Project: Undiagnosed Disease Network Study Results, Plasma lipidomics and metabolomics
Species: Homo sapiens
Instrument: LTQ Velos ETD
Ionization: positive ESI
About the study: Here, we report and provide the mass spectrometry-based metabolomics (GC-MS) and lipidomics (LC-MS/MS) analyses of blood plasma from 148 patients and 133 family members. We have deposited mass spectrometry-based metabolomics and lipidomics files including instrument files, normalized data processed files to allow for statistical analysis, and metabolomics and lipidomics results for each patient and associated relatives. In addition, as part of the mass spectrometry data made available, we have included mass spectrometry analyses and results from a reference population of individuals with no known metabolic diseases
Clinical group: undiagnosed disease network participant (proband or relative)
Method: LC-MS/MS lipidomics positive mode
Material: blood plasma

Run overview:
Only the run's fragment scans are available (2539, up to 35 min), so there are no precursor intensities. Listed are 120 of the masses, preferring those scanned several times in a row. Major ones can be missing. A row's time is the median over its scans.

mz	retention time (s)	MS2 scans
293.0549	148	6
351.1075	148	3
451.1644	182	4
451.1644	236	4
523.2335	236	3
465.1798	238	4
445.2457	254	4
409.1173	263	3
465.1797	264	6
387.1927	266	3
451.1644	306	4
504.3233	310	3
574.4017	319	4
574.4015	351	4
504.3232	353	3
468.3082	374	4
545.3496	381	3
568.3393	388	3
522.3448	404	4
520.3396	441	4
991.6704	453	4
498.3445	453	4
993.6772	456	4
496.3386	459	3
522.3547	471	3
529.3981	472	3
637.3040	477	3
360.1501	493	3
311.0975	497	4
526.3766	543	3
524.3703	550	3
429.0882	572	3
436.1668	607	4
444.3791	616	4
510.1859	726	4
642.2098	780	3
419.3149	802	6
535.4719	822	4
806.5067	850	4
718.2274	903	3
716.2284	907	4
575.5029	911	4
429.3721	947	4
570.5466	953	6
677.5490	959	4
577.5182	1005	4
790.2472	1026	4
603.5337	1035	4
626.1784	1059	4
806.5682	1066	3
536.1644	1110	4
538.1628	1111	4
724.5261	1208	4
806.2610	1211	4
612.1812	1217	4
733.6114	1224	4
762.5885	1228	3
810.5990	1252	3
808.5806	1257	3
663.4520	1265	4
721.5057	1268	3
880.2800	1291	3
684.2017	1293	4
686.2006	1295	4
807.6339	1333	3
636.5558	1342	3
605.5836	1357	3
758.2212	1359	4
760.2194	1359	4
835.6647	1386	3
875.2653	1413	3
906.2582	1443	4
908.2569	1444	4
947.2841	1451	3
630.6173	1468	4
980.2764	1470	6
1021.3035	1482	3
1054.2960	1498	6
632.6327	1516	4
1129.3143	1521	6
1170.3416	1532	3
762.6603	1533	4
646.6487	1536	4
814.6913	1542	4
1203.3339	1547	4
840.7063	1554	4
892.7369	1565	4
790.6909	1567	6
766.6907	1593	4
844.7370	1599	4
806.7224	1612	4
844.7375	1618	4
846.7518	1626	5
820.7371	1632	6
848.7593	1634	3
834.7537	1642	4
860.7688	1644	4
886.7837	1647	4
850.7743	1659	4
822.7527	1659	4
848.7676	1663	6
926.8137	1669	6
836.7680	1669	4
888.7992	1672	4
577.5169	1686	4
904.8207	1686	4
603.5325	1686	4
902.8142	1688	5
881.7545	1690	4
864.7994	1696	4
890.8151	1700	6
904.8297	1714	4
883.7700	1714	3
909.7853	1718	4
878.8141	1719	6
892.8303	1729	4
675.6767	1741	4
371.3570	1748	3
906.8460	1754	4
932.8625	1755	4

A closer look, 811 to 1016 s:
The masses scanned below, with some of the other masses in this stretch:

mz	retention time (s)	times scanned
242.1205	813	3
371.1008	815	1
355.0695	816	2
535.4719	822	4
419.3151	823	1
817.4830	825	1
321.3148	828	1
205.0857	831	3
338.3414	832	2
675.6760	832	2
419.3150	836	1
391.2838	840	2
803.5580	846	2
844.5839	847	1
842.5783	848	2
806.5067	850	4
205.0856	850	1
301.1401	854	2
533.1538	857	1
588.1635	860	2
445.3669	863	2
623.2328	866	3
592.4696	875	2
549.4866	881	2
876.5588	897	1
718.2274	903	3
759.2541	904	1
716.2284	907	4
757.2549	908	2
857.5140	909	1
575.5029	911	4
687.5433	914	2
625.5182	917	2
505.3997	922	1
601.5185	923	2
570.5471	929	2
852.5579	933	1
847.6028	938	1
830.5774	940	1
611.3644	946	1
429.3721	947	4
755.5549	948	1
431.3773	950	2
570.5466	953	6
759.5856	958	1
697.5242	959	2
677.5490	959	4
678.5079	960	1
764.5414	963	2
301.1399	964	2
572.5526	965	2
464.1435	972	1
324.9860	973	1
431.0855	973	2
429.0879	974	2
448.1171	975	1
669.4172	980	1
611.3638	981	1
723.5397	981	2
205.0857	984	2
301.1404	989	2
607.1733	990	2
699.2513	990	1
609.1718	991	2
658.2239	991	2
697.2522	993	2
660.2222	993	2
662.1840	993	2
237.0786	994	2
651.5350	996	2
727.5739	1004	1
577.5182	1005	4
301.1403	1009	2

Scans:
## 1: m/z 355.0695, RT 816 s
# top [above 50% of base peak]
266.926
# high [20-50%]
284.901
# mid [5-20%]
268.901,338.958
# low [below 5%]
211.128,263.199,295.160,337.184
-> Reads as siloxane background ion. A better scan would help confirm this. Estimated probability 0.93.

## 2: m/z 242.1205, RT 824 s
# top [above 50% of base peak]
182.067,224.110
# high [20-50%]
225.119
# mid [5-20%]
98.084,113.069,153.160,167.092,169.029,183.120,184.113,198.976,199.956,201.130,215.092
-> Best ion formula, uncertain: C12H20NO2S+. A better scan would help confirm this. Some main peaks are unassigned, so the spectrum may be mixed.

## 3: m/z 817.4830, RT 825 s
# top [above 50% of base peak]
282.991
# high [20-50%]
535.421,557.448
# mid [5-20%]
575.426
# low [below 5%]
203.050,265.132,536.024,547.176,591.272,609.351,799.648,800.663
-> Best ion formula, uncertain: C40H75NaO13P+. A better scan would help confirm this.

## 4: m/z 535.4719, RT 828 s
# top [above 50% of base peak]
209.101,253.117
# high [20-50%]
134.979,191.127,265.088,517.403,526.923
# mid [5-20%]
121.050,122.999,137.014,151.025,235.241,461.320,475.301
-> Composition C34H63O4+; not identified further. A better scan would help confirm this. Some main peaks are unassigned, so the spectrum may be mixed.

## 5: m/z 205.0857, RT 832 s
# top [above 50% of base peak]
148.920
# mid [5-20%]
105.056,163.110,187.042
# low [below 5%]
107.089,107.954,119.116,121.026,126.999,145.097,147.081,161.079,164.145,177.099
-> Composition C12H13O3+; not identified further. A better scan would help confirm this. Some main peaks are unassigned, so the spectrum may be mixed.

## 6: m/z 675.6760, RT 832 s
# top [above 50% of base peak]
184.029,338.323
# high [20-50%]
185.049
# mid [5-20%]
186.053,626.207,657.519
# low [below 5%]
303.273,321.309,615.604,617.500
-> Composition C44H87N2O2+; not identified further. A better scan would help confirm this. Some main peaks are unassigned, so the spectrum may be mixed.

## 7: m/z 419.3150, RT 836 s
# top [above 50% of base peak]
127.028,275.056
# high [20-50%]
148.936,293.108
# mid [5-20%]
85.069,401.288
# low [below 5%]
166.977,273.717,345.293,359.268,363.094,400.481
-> Best ion formula, uncertain: C26H43O4+. A better scan would help confirm this. Some main peaks are unassigned, so the spectrum may be mixed.

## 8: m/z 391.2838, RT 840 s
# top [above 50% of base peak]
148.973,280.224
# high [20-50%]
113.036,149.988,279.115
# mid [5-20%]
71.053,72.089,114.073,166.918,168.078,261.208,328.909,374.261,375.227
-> Best ion formula, uncertain: C24H39O4+. A better scan would help confirm this. Some main peaks are unassigned, so the spectrum may be mixed.

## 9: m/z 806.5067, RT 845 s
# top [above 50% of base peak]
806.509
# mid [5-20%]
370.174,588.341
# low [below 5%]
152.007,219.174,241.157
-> Tentatively CC(C)Cc1cc(Cn2c(=O)n(Cc3cc(CC(C)C)c(O)c(C(C)(C)C)c3)c(=O)n(Cc3cc(CC(C)C)c(O)c(C(C)(C)C)c3)c2=O)cc(C(C)(C)C)c1O or a related isomer (C48H69N3O6, [M+Na]+). Estimated probability 0.51.
Peak assignments:
m/z 152.007 C3H3N3NaO3+
m/z 219.174 C15H23O+
m/z 241.157 C15H22NaO+
m/z 370.174 C18H25N3NaO4+
m/z 806.509 precursor

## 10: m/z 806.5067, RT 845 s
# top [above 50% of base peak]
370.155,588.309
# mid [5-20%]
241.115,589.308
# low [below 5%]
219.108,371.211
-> Ion C48H69N3NaO6+, likely [M+Na]+ of C48H69N3O6; structure open. A better scan would help confirm this. Estimated probability 0.75.
Peak assignments:
m/z 241.115 C9H18N2NaO4+
m/z 370.155 C23H20N3O2+

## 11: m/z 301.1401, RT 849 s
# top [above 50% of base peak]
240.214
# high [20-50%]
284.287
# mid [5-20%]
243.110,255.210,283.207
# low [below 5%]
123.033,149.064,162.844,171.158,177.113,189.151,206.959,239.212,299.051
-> Composition C16H22NaO4+; not identified further. This ion alone may not settle the call.

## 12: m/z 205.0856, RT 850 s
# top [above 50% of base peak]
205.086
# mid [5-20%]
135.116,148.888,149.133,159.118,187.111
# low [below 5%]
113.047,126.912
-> Best ion formula, uncertain: C12H13O3+. A better scan would help confirm this.

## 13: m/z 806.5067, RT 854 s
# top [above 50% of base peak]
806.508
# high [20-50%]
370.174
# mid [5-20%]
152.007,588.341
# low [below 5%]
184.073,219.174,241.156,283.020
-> Tentatively CC(C)Cc1cc(Cn2c(=O)n(Cc3cc(CC(C)C)c(O)c(C(C)(C)C)c3)c(=O)n(Cc3cc(CC(C)C)c(O)c(C(C)(C)C)c3)c2=O)cc(C(C)(C)C)c1O or a related isomer (C48H69N3O6, [M+Na]+). Estimated probability 0.51. Class: Benzene and substituted derivatives.
Peak assignments:
m/z 152.007 C3H3N3NaO3+
m/z 219.174 C15H23O+
m/z 241.156 C15H22NaO+
m/z 370.174 C18H25N3NaO4+
m/z 806.508 precursor

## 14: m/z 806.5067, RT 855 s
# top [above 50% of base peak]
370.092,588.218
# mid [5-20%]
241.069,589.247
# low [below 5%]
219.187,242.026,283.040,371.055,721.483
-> Best ion formula, uncertain: C48H69N3NaO6+. A better scan would help confirm this. Some main peaks are unassigned, so the spectrum may be mixed.

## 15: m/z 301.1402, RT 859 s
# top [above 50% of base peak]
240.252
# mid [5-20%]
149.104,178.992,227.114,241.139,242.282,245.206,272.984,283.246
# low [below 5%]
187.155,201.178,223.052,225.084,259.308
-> Composition C16H22NaO4+; not identified further. This ion alone may not settle the call.

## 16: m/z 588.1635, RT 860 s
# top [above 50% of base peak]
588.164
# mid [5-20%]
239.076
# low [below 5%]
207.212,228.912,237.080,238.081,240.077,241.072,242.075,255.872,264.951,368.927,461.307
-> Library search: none. Formula candidates: C27H30N3O10S+ 0.14.

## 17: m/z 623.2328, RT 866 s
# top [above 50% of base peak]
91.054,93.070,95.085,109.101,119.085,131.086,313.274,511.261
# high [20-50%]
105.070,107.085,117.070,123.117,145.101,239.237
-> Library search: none. Formula candidates: C30H39O14+ 0.85. If right, neutral C30H38O14, [M+H]+. Under C30H39O14+: fragments: 239.237 C16H31O+, 145.101 C11H13+, 131.086 C10H11+, 123.117 C9H15+, 119.085 C9H11+, 117.070 C9H9+, 109.101 C8H13+, 107.085 C8H11+, 105.070 C8H9+, 95.085 C7H11+, 93.070 C7H9+, 91.054 C7H7+.

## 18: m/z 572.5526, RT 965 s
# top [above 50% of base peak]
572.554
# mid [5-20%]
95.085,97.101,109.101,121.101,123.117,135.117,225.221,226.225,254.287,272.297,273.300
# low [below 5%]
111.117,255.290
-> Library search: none. No confident formula. By mass alone: 135.117 C10H15+, 123.117 C9H15+, 121.101 C9H13+, 111.117 C8H15+, 109.101 C8H13+, 97.101 C7H13+, 95.085 C7H11+.

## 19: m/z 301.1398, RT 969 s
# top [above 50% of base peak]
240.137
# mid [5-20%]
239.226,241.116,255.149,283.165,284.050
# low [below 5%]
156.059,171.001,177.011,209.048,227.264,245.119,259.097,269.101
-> Composition C16H22NaO4+; not identified further. This ion alone may not settle the call.

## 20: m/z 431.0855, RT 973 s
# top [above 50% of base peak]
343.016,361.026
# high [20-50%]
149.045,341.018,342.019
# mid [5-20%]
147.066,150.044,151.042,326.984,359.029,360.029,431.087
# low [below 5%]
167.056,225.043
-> Reads as metal adduct ion. Estimated probability 0.54.

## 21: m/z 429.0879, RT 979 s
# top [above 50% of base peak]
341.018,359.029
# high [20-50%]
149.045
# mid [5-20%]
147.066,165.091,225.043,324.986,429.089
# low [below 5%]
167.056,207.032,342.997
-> Reads as siloxane background ion. Estimated probability 0.95.

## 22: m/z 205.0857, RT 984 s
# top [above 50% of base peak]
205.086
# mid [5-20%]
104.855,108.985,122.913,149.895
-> Best ion formula, uncertain: C12H13O3+. A better scan would help confirm this.

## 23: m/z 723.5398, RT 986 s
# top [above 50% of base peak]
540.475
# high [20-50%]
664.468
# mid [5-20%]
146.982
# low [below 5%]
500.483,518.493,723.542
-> A weak lead: SM 34:2;O2, C39H77N2O6P, [M+Na]+. Estimated probability 0.55.
Peak assignments:
m/z 146.982 C2H5NaO4P+
m/z 664.468 C36H68NNaO6P+ (loss of C3H9N)
m/z 723.542 precursor

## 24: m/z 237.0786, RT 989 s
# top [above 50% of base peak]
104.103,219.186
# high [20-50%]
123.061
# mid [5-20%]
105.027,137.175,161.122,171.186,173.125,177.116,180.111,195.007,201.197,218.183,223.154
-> Best ion formula, uncertain: C12H14ClN2O+. A better scan would help confirm this. Some main peaks are unassigned, so the spectrum may be mixed.

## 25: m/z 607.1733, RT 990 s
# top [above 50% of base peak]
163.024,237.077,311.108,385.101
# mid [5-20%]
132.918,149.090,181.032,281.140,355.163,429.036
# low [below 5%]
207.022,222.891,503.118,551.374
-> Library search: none. Formula candidates: C31H31N2O9S+ 0.10.

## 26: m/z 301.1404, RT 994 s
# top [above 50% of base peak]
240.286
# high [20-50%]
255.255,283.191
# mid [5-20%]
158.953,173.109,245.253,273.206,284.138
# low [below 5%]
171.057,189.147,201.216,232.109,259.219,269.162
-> Best ion formula, uncertain: C16H22NaO4+. A better scan would help confirm this.

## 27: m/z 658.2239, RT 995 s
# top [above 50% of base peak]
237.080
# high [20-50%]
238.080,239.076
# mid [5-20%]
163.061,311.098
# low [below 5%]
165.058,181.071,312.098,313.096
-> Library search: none. Formula candidates: C40H36NO6S+ 0.22.

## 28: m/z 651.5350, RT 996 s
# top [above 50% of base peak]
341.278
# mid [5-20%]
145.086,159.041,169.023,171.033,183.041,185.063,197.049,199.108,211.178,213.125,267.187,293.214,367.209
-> Best ion formula, uncertain: C43H71O4+. A better scan would help confirm this. Some main peaks are unassigned, so the spectrum may be mixed.

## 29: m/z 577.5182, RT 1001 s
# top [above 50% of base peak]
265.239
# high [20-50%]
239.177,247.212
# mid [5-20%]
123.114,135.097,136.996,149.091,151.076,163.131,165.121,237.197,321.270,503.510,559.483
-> Composition C37H69O4+; not identified further. A better scan would help confirm this. Some main peaks are unassigned, so the spectrum may be mixed.

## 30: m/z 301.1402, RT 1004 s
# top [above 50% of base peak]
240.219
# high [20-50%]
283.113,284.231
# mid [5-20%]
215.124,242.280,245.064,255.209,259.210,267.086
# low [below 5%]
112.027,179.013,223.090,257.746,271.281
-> Composition C16H22NaO4+; not identified further. This ion alone may not settle the call.

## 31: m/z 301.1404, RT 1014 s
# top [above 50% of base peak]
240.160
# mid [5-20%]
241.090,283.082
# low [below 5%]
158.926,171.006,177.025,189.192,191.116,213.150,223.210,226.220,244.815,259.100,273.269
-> Composition C16H22NaO4+; not identified further. This ion alone may not settle the call.

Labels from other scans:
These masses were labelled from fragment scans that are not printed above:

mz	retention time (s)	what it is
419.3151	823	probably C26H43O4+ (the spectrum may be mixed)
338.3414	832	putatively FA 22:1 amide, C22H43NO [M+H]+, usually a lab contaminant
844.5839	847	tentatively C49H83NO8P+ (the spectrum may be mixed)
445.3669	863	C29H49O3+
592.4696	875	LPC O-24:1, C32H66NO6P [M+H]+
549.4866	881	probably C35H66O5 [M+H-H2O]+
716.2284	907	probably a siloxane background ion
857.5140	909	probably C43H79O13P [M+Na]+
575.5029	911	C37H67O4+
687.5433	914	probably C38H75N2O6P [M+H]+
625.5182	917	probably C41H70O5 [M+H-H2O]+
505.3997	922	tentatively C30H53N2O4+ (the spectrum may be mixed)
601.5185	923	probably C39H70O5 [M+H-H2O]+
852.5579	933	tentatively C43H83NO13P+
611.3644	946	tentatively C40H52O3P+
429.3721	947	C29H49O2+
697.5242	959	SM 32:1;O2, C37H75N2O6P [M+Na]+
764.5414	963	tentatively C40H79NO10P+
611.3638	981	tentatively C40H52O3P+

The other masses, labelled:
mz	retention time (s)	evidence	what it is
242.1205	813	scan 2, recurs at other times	tentatively C12H20NO2S+ (the spectrum may be mixed) (perhaps background, or a peak's tail)
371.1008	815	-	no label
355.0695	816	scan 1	probably a siloxane background ion
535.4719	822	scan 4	probably C34H63O4+ (the spectrum may be mixed)
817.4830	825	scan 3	tentatively C40H75NaO13P+
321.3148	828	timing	probably [M+H-NH3]+ of the molecule that gives 338.3414 (putatively FA 22:1 amide), usually a lab contaminant
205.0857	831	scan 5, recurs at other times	probably C12H13O3+ (the spectrum may be mixed) (perhaps background, or a peak's tail)
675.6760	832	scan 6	probably C44H87N2O2+ (the spectrum may be mixed)
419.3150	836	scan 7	tentatively C26H43O4+ (the spectrum may be mixed)
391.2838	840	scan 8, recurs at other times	tentatively C24H39O4+ (the spectrum may be mixed) (perhaps background, or a peak's tail)
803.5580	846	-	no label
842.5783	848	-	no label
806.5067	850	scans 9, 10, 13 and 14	tentatively CC(C)Cc1cc(Cn2c(=O)n(Cc3cc(CC(C)C)c(O)c(C(C)(C)C)c3)c(=O)n(Cc3cc(CC(C)C)c(O)c(C(C)(C)C)c3)c2=O)cc(C(C)(C)C)c1O or an isomer, C48H69N3O6 [M+Na]+, usually a lab contaminant
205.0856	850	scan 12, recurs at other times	tentatively C12H13O3+ (perhaps background, or a peak's tail)
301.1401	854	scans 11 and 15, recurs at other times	probably C16H22NaO4+ (perhaps background, or a peak's tail)
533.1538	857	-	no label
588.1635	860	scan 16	no label
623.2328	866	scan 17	no label
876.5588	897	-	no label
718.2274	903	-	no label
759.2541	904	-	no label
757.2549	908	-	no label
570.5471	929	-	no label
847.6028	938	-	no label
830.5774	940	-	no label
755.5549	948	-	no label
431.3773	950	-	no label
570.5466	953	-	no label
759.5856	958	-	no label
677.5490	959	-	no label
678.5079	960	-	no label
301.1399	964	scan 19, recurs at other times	probably C16H22NaO4+ (perhaps background, or a peak's tail)
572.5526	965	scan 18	no label
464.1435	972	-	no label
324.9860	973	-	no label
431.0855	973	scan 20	probably a metal adduct ion
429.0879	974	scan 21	probably a siloxane background ion
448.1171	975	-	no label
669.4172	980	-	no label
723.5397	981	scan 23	tentatively SM 34:2;O2, C39H77N2O6P [M+Na]+
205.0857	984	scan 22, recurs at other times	tentatively C12H13O3+ (perhaps background, or a peak's tail)
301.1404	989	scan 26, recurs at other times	tentatively C16H22NaO4+ (perhaps background, or a peak's tail)
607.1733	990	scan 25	no label
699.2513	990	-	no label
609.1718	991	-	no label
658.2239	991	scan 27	no label
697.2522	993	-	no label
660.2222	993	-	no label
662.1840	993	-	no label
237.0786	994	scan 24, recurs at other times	tentatively C12H14ClN2O+ (the spectrum may be mixed) (perhaps background, or a peak's tail)
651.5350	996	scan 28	tentatively C43H71O4+ (the spectrum may be mixed)
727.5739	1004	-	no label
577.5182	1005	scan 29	probably C37H69O4+ (the spectrum may be mixed)
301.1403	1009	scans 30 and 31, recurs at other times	probably C16H22NaO4+ (perhaps background, or a peak's tail)

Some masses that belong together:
- At 832 s, 2 masses probably come from one molecule, putatively FA 22:1 amide (C22H43NO), usually a lab contaminant: 338.3414 [M+H]+ and 321.3148 [M+H-NH3]+.